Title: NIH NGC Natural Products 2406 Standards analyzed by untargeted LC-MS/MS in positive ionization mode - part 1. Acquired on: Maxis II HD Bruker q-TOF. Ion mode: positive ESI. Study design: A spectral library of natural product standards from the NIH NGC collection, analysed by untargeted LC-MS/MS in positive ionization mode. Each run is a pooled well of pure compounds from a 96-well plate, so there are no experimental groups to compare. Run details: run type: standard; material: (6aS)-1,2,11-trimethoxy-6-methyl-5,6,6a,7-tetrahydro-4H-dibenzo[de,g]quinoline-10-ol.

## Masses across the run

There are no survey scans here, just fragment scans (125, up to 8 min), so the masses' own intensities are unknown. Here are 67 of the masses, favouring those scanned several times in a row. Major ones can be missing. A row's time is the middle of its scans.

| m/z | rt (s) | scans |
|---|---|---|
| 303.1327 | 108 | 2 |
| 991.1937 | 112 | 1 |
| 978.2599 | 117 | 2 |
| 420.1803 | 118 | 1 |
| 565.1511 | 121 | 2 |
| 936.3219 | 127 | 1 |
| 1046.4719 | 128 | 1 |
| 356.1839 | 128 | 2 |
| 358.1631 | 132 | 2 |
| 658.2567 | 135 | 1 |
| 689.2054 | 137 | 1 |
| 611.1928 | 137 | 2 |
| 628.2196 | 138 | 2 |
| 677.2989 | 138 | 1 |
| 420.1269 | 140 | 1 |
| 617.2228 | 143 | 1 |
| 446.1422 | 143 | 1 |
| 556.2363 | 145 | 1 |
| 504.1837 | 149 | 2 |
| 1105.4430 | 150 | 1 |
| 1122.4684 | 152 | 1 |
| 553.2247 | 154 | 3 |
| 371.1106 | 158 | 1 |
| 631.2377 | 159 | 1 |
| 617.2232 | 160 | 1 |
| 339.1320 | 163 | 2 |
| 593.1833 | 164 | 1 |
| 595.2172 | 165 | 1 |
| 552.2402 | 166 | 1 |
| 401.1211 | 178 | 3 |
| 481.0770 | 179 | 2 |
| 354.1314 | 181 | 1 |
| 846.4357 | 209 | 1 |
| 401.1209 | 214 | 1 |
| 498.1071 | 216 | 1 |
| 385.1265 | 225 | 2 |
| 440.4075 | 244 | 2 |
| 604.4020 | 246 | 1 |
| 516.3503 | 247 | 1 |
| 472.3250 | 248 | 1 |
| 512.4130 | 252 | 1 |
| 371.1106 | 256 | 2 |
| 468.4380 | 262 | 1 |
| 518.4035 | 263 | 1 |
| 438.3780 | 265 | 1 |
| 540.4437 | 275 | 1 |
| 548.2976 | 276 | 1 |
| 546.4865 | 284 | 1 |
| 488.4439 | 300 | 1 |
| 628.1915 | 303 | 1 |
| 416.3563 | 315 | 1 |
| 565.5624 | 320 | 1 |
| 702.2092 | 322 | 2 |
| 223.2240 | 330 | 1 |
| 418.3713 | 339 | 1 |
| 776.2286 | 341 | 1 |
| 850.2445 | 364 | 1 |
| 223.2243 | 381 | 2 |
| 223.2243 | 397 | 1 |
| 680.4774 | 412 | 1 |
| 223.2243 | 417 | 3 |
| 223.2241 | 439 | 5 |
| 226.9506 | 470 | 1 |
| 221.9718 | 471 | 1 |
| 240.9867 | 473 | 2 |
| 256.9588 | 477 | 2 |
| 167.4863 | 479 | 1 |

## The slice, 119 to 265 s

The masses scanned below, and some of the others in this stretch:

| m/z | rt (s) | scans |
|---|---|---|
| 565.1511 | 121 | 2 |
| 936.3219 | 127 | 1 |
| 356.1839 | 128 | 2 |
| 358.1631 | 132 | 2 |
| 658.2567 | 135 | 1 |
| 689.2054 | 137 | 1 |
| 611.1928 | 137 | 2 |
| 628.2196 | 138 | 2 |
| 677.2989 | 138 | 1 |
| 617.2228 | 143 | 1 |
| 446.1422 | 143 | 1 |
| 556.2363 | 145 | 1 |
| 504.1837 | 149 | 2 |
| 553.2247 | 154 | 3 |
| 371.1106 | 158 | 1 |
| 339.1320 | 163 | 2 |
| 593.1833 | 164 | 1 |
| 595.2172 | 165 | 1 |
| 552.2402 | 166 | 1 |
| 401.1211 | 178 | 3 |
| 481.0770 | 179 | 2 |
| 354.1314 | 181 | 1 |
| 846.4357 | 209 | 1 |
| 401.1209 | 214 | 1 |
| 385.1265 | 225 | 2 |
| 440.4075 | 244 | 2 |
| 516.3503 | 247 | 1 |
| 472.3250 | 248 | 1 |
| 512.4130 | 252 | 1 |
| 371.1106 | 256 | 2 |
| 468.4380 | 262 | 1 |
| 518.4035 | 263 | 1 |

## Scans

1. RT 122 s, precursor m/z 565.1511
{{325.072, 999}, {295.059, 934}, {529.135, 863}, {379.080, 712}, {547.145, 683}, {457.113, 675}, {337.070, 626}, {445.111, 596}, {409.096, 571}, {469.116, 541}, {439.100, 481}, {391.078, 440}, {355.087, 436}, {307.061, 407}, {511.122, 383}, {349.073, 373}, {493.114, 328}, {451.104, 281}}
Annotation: [M+H]+ of C26H28O14: Isoschaftoside, O=c1cc(-c2ccc(O)cc2)oc2c(C3OC(CO)C(O)C(O)C3O)c(O)c(C3OCC(O)C(O)C3O)c(O)c12, or an isomer much like it. Class: Flavonoids.
Possible structures for C26H28O14 [M+H]+ (probability): Isoschaftoside, O=c1cc(-c2ccc(O)cc2)oc2c(C3OC(CO)C(O)C(O)C3O)c(O)c(C3OCC(O)C(O)C3O)c(O)c12 (0.17); Schaftoside, O=c1cc(-c2ccc(O)cc2)oc2c(C3OCC(O)C(O)C3O)c(O)c(C3OC(CO)C(O)C(O)C3O)c(O)c12 (0.15); not listed (0.68)
Peak formulas, by exact mass: m/z 295.059 C17H11O5+; m/z 307.061 C18H11O5+; m/z 325.072 C18H13O6+; m/z 337.070 C19H13O6+; m/z 349.073 C13H17O11+; m/z 355.087 C12H19O12+; m/z 409.096 C15H21O13+; m/z 439.100 C23H19O9+; m/z 445.111 C22H21O10+; m/z 457.113 C23H21O10+; m/z 469.116 C24H21O10+; m/z 493.114 C26H21O10+; m/z 511.122 C26H23O11+; m/z 529.135 C26H25O12+; m/z 547.145 C26H27O13+

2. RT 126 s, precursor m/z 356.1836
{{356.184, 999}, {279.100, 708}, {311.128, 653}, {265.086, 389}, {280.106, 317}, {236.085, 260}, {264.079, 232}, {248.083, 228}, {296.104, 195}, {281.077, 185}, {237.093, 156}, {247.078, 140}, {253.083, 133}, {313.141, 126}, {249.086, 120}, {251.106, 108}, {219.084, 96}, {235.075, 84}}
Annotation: C21H26NO4+; most likely C21H26NO4 as [M]+. No structure assigned. Class: Aporphines.
Possible structures for C21H26NO4 [M]+ (probability): Xanthoplanine, COc1cc2c(cc1O)CC1c3c(cc(OC)c(OC)c3-2)CC[N+]1(C)C (0.21); Menisperine, COc1ccc2c(c1O)-c1c(OC)c(OC)cc3c1C(C2)[N+](C)(C)CC3 (0.09); N-Methylcorydine, COc1cc2c3c(c1O)-c1c(ccc(OC)c1OC)CC3[N+](C)(C)CC2 (0.09); COc1cc2c(cc1OC)-c1c(O)c(OC)cc3c1C(C2)[N+](C)(C)CC3 (0.05); COc1cc2c(cc1O)-c1c(OC)c(OC)cc3c1C(C2)[N+](C)(C)CC3 (0.03); not listed (0.53)
Peak formulas, by exact mass: m/z 237.093 C16H13O2+; m/z 251.106 C17H15O2+; m/z 253.083 C16H13O3+; m/z 279.100 C18H15O3+; m/z 311.128 C19H19O4+; m/z 313.141 C19H21O4+; m/z 356.184 C21H26NO4+ precursor

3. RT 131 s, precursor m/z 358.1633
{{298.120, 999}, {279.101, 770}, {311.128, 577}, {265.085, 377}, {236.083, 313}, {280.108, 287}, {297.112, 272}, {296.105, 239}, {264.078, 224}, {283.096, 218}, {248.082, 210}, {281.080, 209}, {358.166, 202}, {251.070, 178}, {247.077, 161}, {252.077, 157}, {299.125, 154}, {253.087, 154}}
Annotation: Ion formula C20H24NO5+; adduct and structure open.
Peak formulas, by exact mass: m/z 247.077 C17H11O2+; m/z 253.087 C16H13O3+; m/z 265.085 C17H13O3+; m/z 279.101 C18H15O3+; m/z 281.080 C17H13O4+; m/z 283.096 C17H15O4+; m/z 297.112 C18H17O4+; m/z 311.128 C19H19O4+; m/z 358.166 C20H24NO5+ precursor

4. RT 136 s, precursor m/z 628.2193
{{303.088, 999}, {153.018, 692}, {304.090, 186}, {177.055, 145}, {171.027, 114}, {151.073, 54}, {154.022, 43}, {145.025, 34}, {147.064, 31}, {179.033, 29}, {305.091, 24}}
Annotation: Likely Hesperidin, COc1ccc(C2CC(=O)c3c(O)cc(OC4OC(COC5OC(C)C(O)C(O)C5O)C(O)C(O)C4O)cc3O2)cc1O or a close isomer (C28H34O15, [M+NH4]+).
Possible structures for C28H34O15 [M+NH4]+ (probability): Hesperidin, COc1ccc(C2CC(=O)c3c(O)cc(OC4OC(COC5OC(C)C(O)C(O)C5O)C(O)C(O)C4O)cc3O2)cc1O (0.33); Neohesperidin, COc1ccc(C2CC(=O)c3c(O)cc(OC4OC(CO)C(O)C(O)C4OC4OC(C)C(O)C(O)C4O)cc3O2)cc1O (0.11); Clematin, COc1cc(C2CC(=O)c3c(O)cc(OC4OC(COC5OC(C)C(O)C(O)C5O)C(O)C(O)C4O)cc3O2)ccc1O (0.04); not listed (0.52)
Peak formulas, by exact mass: m/z 153.018 C7H5O4+; m/z 171.027 C7H7O5+; m/z 177.055 C10H9O3+; m/z 303.088 C16H15O6+

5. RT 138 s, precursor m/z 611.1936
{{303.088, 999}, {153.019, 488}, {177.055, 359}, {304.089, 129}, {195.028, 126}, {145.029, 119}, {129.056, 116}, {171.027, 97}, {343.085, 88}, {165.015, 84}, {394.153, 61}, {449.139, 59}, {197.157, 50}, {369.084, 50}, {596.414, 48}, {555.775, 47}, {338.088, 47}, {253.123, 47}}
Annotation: Comes out with scan 4, and the two masses fit one molecule, C28H34O15, as [M+NH4]+ there and [M+H]+ here. Likely Hesperidin, COc1ccc(C2CC(=O)c3c(O)cc(OC4OC(COC5OC(C)C(O)C(O)C5O)C(O)C(O)C4O)cc3O2)cc1O or a close isomer (C28H34O15, [M+H]+). Class: Flavonoids.
Possible structures for C28H34O15 [M+H]+ (probability): COc1cc(C2CC(=O)c3c(O)cc(OC4OC(CO)C(O)C(O)C4OC4OC(C)C(O)C(O)C4O)cc3O2)ccc1O (0.07); Hesperidin, COc1ccc(C2CC(=O)c3c(O)cc(OC4OC(COC5OC(C)C(O)C(O)C5O)C(O)C(O)C4O)cc3O2)cc1O (0.07); Neohesperidin, COc1ccc(C2CC(=O)c3c(O)cc(OC4OC(CO)C(O)C(O)C4OC4OC(C)C(O)C(O)C4O)cc3O2)cc1O (0.06); Clematin, COc1cc(C2CC(=O)c3c(O)cc(OC4OC(COC5OC(C)C(O)C(O)C5O)C(O)C(O)C4O)cc3O2)ccc1O (0.05); not listed (0.75)
Peak formulas, by exact mass: m/z 129.056 C6H9O3+; m/z 145.029 C9H5O2+; m/z 153.019 C7H5O4+; m/z 171.027 C7H7O5+; m/z 177.055 C10H9O3+; m/z 195.028 C9H7O5+; m/z 253.123 C17H17O2+; m/z 303.088 C16H15O6+

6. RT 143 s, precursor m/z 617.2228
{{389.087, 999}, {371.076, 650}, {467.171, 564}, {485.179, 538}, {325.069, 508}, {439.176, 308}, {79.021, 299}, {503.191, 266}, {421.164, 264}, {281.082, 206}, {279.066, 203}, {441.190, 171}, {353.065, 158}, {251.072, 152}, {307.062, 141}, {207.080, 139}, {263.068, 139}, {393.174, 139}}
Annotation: Ion formula probably C31H37O13+.
Peak formulas, by exact mass: m/z 207.080 C15H11O+; m/z 251.072 C16H11O3+; m/z 263.068 C17H11O3+; m/z 279.066 C17H11O4+; m/z 281.082 C17H13O4+; m/z 325.069 C18H13O6+; m/z 353.065 C19H13O7+; m/z 371.076 C19H15O8+; m/z 389.087 C19H17O9+; m/z 421.164 C25H25O6+; m/z 439.176 C25H27O7+; m/z 441.190 C25H29O7+; m/z 485.179 C26H29O9+; m/z 503.191 C26H31O10+

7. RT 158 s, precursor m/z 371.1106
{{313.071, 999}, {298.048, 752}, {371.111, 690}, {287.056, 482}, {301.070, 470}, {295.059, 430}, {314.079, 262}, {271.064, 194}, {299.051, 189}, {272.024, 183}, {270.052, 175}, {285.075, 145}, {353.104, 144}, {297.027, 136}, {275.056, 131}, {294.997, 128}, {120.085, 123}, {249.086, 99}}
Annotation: Ion formula probably C20H19O7+.
Peak formulas, by exact mass: m/z 275.056 C14H11O6+; m/z 285.075 C16H13O5+; m/z 287.056 C15H11O6+; m/z 295.059 C17H11O5+; m/z 301.070 C16H13O6+; m/z 313.071 C17H13O6+; m/z 353.104 C20H17O6+; m/z 371.111 C20H19O7+ precursor

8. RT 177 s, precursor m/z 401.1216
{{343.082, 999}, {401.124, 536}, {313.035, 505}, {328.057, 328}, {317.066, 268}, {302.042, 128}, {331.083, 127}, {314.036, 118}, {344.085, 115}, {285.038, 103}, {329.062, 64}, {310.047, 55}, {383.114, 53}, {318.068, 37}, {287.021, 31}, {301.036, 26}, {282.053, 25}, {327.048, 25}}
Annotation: C21H21O8+; most likely C21H20O8 as [M+H]+. No structure assigned. Class: Benzopyrans.
Possible structures for C21H20O8 [M+H]+ (probability): COc1c2c(c(O)c3c(=O)c4c(OC)c(O)ccc4oc13)C1CCCC(C)(O2)O1 (0.27); COc1ccc(O)c2c(=O)c3c(O)c4c(c(OC)c3oc12)OC1(C)CCCC4O1 (in silico) (0.04); not listed (0.69)
Peak formulas, by exact mass: m/z 285.038 C15H9O6+; m/z 313.035 C16H9O7+; m/z 317.066 C16H13O7+; m/z 331.083 C17H15O7+; m/z 343.082 C18H15O7+; m/z 383.114 C21H19O7+; m/z 401.124 C21H21O8+ precursor

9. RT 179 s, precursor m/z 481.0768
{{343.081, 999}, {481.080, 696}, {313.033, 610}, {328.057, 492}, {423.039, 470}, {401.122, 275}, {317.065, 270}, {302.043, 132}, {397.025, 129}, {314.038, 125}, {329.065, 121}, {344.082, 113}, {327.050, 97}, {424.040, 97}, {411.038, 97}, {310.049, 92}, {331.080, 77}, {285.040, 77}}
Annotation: Likely COc1c2c(c(O)c3c(=O)c4c(OC)c(OS(=O)(=O)O)ccc4oc13)C1CCCC(C)(O2)O1 or a close isomer (C21H20O11S, [M+H]+). Class: Benzopyrans.
Possible structures for C21H20O11S [M+H]+ (probability): COc1c2c(c(O)c3c(=O)c4c(OC)c(OS(=O)(=O)O)ccc4oc13)C1CCCC(C)(O2)O1 (0.21); not listed (0.79)
Peak formulas, by exact mass: m/z 331.080 C17H15O7+; m/z 397.025 C16H13O10S+; m/z 401.122 C21H21O8+; m/z 411.038 C17H15O10S+; m/z 423.039 C18H15O10S+; m/z 481.080 C21H21O11S+ precursor

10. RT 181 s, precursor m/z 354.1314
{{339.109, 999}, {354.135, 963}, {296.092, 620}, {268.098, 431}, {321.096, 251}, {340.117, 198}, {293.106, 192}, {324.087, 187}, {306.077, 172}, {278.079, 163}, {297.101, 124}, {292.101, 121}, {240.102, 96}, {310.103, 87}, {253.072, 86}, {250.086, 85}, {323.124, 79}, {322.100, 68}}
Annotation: Ion formula C20H20NO5+; adduct and structure open.
Peak formulas, by exact mass: m/z 240.102 C15H14NO2+; m/z 250.086 C16H12NO2+; m/z 268.098 C16H14NO3+; m/z 278.079 C17H12NO3+; m/z 296.092 C17H14NO4+; m/z 306.077 C18H12NO4+; m/z 324.087 C18H14NO5+; m/z 340.117 C19H18NO5+; m/z 354.135 C20H20NO5+ precursor

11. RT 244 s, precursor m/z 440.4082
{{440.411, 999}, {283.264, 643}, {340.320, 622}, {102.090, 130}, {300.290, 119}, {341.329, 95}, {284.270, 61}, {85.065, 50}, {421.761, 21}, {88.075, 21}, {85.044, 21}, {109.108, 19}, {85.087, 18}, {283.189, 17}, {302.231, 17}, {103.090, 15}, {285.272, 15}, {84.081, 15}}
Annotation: C27H54NO3+; most likely C27H53NO3 as [M+H]+. No structure assigned. Class: Fatty Acyls.
Possible structures for C27H53NO3 [M+H]+ (probability): CCCCCCCCCCCCCCCC(=O)OCCN1C(C)(C)CC(O)CC1(C)C (in silico) (0.21); not listed (0.79)
Peak formulas, by exact mass: m/z 85.065 C5H9O+; m/z 102.090 C5H12NO+; m/z 283.264 C18H35O2+; m/z 300.290 C18H38NO2+; m/z 340.320 C21H42NO2+; m/z 440.411 C27H54NO3+ precursor

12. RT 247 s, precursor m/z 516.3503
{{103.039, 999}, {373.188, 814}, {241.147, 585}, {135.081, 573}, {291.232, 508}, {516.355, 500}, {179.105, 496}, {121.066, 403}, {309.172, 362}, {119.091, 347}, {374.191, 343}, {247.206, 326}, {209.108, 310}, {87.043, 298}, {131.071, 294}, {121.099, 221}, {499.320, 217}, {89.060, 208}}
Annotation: Ion formula C27H50NO8+; adduct and structure open.
Peak formulas, by exact mass: m/z 87.043 C4H7O2+; m/z 103.039 C4H7O3+; m/z 121.066 C8H9O+; m/z 131.071 C6H11O3+; m/z 135.081 C9H11O+; m/z 179.105 C11H15O2+; m/z 247.206 C17H27O+; m/z 291.232 C19H31O2+; m/z 373.188 C18H29O8+; m/z 516.355 C27H50NO8+ precursor

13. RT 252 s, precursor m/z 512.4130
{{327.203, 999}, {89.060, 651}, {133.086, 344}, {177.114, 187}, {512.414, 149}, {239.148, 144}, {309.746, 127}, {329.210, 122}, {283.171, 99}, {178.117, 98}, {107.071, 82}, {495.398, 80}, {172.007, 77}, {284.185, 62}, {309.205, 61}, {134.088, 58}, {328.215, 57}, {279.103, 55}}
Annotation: C26H58NO8+; most likely C26H54O8 as [M+NH4]+. No structure assigned. Class: Organooxygen compounds. A better scan would help confirm this.
Possible structures for C26H54O8 [M+NH4]+ (probability): Dodecylheptaglycol, CCCCCCCCCCCCOCCOCCOCCOCCOCCOCCOCCO (0.27); CCCCCCCCCCC(C)OCCOCCOCCOCCOCCOCCOCCO (in silico) (0.04); not listed (0.69)
Peak formulas, by exact mass: m/z 89.060 C4H9O2+; m/z 107.071 C4H11O3+; m/z 133.086 C6H13O3+; m/z 239.148 C10H23O6+; m/z 327.203 C14H31O8+; m/z 512.414 C26H58NO8+ precursor

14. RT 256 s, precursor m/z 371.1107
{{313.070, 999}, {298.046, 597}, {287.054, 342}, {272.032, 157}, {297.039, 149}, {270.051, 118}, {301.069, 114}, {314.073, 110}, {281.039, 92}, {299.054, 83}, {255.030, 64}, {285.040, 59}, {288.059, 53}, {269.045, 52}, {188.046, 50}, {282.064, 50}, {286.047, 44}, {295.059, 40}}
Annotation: C20H19O7+; most likely C20H18O7 as [M+H]+. No structure assigned. Class: Benzopyrans.
Peak formulas, by exact mass: m/z 269.045 C15H9O5+; m/z 285.040 C15H9O6+; m/z 287.054 C15H11O6+; m/z 295.059 C17H11O5+; m/z 297.039 C16H9O6+; m/z 299.054 C16H11O6+; m/z 301.069 C16H13O6+; m/z 313.070 C17H13O6+

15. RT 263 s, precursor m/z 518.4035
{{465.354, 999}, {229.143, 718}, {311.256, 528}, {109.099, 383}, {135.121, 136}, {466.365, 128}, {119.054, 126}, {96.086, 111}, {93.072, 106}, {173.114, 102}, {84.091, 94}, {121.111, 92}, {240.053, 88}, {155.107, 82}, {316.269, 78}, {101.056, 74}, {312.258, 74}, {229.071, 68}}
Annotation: Ion formula probably C28H56NO7+.
Peak formulas, by exact mass: m/z 93.072 C7H9+; m/z 155.107 C9H15O2+; m/z 229.071 C10H13O6+; m/z 229.143 C12H21O4+; m/z 311.256 C19H35O3+; m/z 465.354 C28H49O5+

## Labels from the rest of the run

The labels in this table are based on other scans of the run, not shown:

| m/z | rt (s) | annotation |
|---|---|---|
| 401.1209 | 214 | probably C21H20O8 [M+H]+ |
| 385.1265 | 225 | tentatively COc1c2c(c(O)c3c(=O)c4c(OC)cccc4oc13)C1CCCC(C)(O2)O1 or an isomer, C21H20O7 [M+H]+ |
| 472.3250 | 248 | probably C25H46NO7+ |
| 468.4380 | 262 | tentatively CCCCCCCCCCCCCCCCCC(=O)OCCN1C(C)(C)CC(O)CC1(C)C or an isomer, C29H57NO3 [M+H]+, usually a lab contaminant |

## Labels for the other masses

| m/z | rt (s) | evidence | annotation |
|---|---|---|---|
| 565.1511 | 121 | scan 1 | Isoschaftoside or an isomer, C26H28O14 [M+H]+ |
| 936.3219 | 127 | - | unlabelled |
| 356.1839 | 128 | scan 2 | probably C21H26NO4 [M]+ |
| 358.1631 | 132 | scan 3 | C20H24NO5+ |
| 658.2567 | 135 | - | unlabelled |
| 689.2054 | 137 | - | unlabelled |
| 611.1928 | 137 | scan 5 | likely Hesperidin or an isomer, C28H34O15 [M+H]+ |
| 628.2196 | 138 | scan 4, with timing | probably [M+NH4]+ of the molecule that gives 611.1928 (likely Hesperidin or an isomer) |
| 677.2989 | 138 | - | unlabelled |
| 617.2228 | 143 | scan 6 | tentatively C31H37O13+ |
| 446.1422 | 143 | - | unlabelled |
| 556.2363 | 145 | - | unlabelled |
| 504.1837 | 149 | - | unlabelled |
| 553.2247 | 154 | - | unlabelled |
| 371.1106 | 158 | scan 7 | tentatively C20H19O7+ |
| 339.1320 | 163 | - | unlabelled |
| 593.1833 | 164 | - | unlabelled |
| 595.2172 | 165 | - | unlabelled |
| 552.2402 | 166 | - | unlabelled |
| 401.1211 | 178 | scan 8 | probably C21H20O8 [M+H]+ |
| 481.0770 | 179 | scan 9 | likely COc1c2c(c(O)c3c(=O)c4c(OC)c(OS(=O)(=O)O)ccc4oc13)C1CCCC(C)(O2)O1 or an isomer, C21H20O11S [M+H]+ |
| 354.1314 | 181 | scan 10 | C20H20NO5+ |
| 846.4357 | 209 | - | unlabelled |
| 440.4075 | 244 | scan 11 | probably C27H53NO3 [M+H]+ |
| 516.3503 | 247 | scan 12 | C27H50NO8+ |
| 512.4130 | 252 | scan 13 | probably C26H54O8 [M+NH4]+ |
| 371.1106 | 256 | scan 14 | probably C20H18O7 [M+H]+ |
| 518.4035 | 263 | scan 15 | tentatively C28H56NO7+ |

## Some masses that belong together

- At 137 s, 2 masses probably come from one molecule, likely Hesperidin or an isomer (C28H34O15): 611.1928 [M+H]+ and 628.2196 [M+NH4]+.